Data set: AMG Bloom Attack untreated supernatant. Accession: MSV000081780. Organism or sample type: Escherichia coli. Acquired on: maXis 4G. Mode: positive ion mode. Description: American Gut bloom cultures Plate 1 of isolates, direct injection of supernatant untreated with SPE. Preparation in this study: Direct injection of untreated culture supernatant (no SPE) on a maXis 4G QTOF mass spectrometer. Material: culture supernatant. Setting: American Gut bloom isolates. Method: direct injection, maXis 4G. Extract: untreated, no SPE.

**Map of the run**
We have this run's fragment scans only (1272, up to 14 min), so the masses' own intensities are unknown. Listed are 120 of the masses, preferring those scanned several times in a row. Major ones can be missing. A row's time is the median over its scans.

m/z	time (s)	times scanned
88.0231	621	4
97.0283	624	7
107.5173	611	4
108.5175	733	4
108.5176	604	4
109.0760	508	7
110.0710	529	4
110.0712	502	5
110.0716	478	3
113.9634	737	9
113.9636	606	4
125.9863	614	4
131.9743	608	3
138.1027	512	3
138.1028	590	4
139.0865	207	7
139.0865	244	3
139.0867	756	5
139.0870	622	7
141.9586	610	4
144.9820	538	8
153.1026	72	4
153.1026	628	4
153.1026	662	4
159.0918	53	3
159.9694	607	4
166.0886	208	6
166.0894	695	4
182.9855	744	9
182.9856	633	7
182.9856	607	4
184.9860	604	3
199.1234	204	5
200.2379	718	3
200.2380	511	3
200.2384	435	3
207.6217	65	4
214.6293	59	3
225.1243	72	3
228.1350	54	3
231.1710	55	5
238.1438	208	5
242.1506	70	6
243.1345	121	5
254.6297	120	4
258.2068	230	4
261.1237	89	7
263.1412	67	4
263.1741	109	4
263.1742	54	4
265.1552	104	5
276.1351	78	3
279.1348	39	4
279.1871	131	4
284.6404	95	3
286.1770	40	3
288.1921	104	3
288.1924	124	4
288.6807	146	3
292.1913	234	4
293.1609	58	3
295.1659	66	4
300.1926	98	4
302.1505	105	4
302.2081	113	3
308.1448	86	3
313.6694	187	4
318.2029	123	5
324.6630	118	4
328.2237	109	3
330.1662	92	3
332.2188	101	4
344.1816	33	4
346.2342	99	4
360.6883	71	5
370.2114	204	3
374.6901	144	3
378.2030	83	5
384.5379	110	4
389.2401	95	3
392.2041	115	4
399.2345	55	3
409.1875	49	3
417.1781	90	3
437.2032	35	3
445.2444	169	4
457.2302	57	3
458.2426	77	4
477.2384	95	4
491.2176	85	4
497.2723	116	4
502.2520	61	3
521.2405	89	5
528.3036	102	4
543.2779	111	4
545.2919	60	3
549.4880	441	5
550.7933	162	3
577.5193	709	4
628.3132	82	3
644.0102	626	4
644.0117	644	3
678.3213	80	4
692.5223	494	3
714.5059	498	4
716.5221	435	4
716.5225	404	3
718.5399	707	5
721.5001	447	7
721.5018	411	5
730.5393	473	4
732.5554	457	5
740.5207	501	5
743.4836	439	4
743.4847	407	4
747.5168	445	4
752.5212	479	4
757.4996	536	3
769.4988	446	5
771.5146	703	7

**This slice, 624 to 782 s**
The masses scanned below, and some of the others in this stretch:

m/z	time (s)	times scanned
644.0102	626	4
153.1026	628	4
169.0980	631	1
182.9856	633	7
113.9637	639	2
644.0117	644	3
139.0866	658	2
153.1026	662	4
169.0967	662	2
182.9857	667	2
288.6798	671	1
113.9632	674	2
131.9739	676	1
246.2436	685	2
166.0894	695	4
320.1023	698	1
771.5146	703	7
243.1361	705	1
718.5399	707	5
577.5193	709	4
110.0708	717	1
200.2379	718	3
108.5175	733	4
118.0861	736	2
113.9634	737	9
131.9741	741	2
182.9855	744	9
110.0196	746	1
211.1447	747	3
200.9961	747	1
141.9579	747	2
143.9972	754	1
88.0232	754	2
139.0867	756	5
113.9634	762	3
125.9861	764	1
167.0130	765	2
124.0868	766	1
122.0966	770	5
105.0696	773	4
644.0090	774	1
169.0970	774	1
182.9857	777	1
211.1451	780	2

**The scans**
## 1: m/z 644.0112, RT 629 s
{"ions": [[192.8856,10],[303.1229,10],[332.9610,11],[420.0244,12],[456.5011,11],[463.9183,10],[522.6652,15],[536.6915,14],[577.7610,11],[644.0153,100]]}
Reads as inorganic or metal-containing ion. Estimated probability 0.65.

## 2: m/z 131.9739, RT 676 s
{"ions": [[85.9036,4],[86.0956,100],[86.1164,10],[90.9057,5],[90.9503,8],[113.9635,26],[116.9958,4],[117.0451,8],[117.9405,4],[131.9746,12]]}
Probably not a sample metabolite as such: iron adduct ion, FeC2H6NO2+. A better scan would help confirm this. Estimated probability 0.90.

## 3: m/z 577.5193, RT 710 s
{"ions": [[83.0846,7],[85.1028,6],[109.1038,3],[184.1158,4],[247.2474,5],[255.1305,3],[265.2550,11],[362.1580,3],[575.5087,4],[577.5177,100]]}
Tentative composition C37H69O4+. A better scan would help confirm this.

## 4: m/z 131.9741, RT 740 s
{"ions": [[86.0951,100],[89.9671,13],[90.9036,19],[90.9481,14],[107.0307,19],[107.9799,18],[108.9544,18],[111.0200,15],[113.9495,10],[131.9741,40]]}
Reads as inorganic or metal-containing ion. Estimated probability 0.65.

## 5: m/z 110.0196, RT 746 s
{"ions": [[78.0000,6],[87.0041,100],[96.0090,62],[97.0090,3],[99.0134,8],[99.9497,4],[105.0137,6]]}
Reads as inorganic or metal-containing ion. Estimated probability 0.81.

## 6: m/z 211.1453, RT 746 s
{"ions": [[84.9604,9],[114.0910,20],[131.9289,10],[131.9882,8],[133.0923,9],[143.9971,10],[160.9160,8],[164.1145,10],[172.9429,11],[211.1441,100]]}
Ion formula C11H19N2O2+; adduct and structure open. A better scan would help confirm this.

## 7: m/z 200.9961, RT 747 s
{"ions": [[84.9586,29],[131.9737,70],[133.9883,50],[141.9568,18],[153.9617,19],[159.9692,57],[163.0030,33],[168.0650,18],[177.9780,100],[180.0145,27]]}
Reads as inorganic or metal-containing ion. Estimated probability 0.65.

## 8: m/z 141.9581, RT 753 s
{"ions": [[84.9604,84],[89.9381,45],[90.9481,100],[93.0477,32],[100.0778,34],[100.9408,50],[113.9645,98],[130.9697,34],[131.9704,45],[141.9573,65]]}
Reads as inorganic or metal-containing ion. Estimated probability 0.65.

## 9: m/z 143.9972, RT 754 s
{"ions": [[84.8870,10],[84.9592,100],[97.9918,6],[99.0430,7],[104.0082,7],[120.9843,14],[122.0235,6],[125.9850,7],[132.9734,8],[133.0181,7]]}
Reads as inorganic or metal-containing ion. Estimated probability 0.80.

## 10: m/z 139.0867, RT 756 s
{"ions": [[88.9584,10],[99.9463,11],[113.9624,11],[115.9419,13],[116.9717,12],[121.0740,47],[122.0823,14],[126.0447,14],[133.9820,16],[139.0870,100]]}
Tentative composition C7H11N2O+. A better scan would help confirm this.

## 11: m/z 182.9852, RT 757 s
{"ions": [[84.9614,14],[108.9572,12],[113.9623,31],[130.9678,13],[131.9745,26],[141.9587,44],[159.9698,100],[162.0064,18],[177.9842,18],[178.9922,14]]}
Reads as inorganic or metal-containing ion. Estimated probability 0.65.

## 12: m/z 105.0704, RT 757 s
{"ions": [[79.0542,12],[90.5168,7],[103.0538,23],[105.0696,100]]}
Ion formula C8H9+; adduct and structure open.

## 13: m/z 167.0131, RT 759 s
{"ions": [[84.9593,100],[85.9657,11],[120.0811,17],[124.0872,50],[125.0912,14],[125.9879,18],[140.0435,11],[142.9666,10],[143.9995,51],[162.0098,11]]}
Reads as inorganic or metal-containing ion. Estimated probability 0.80.

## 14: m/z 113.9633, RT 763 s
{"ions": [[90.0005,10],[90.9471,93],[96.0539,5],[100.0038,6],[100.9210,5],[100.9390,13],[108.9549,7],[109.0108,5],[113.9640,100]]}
Reads as inorganic or metal-containing ion. Estimated probability 0.80.

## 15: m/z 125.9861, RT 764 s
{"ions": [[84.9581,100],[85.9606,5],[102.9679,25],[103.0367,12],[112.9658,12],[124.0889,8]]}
Probably not a sample metabolite as such: calcium adduct ion, CaC3H4NO2+. Estimated probability 0.65.

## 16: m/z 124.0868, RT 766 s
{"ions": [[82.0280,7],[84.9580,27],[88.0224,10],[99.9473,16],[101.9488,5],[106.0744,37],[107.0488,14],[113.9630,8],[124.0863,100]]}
Ion formula C6H10N3+; adduct and structure open. A better scan would help confirm this.

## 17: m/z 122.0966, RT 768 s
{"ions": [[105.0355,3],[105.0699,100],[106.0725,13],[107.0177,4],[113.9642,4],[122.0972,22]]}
Ion formula C8H12N+; adduct and structure open. A better scan would help confirm this. Estimated probability 0.97.
Annotated peaks: 105.0699 C8H9+ (loss of NH3); 122.0972 C8H12N+ precursor

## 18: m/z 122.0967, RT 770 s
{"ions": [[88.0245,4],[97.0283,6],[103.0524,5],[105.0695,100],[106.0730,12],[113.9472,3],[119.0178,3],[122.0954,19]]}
Ion formula C8H12N+; adduct and structure open. A better scan would help confirm this. Estimated probability 0.98.
Annotated peaks: 105.0695 C8H9+ (loss of NH3); 122.0954 C8H12N+ precursor

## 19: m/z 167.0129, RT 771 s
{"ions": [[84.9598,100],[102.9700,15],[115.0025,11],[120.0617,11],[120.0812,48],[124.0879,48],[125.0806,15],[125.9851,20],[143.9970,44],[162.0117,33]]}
Reads as inorganic or metal-containing ion. Estimated probability 0.80.

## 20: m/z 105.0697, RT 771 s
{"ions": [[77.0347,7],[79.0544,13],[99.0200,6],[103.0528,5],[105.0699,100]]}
Tentative composition C8H9+.

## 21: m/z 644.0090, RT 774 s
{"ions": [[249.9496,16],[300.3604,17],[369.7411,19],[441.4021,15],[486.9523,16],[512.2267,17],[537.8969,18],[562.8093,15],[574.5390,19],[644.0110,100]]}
Reads as inorganic or metal-containing ion. Estimated probability 0.65.

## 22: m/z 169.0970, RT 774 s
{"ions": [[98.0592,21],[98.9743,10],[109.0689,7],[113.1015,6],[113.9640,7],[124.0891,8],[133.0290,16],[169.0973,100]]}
Tentative composition C8H13N2O2+. A better scan would help confirm this.

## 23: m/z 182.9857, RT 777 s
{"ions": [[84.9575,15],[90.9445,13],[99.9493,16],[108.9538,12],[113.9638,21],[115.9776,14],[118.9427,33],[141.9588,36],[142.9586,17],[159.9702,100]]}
Reads as inorganic or metal-containing ion. Estimated probability 0.65.

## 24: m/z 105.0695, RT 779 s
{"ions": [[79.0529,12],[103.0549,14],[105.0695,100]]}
Ion formula C8H9+; adduct and structure open.

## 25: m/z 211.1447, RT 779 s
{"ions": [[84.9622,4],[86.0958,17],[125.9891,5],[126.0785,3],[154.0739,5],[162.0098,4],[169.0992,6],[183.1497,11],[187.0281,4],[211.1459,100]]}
Neutral losses: CO to 183.1497. Small ions: 86.0958 C5H12N+. Possible markers: 86.0958 (leucine or isoleucine immonium).

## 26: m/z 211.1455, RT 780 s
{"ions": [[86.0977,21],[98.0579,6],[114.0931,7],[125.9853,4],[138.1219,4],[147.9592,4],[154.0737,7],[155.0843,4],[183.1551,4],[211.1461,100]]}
Unassigned.

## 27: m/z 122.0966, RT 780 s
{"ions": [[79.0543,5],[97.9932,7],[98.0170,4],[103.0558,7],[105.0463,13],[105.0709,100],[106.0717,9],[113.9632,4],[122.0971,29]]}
Ion formula C8H12N+; adduct and structure open. A better scan would help confirm this.

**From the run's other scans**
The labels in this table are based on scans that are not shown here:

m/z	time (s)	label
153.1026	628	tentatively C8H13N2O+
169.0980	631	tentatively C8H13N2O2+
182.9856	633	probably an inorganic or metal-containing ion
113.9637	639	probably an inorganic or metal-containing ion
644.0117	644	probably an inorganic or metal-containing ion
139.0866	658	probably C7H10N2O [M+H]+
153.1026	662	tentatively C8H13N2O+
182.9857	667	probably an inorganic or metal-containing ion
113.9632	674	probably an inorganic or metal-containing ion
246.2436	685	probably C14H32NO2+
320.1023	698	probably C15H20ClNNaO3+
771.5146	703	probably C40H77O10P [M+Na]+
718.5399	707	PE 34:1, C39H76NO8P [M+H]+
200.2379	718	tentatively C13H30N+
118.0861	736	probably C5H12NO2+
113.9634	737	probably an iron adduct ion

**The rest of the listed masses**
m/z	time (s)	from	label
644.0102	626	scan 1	probably an inorganic or metal-containing ion
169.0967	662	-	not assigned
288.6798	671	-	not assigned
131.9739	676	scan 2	probably an iron adduct ion
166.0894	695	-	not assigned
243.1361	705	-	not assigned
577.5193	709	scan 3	tentatively C37H69O4+
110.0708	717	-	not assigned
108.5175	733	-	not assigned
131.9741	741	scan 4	probably an inorganic or metal-containing ion
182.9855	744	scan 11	probably an inorganic or metal-containing ion
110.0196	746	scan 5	probably an inorganic or metal-containing ion
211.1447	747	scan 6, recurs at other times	probably C11H19N2O2+ (perhaps background, or a peak's tail)
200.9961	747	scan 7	probably an inorganic or metal-containing ion
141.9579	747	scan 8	probably an inorganic or metal-containing ion
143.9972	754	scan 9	probably an inorganic or metal-containing ion
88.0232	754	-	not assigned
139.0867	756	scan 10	tentatively C7H11N2O+
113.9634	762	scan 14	probably an inorganic or metal-containing ion
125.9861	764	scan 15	probably a calcium adduct ion
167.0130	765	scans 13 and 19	probably an inorganic or metal-containing ion
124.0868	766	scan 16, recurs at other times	probably C6H10N3+ (perhaps background, or a peak's tail)
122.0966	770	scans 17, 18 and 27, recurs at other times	probably C8H12N+ (perhaps background, or a peak's tail)
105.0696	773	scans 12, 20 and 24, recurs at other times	probably C8H9+ (perhaps background, or a peak's tail)
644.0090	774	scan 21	probably an inorganic or metal-containing ion
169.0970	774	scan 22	tentatively C8H13N2O2+
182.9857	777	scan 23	probably an inorganic or metal-containing ion
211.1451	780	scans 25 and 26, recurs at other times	not assigned (perhaps background, or a peak's tail)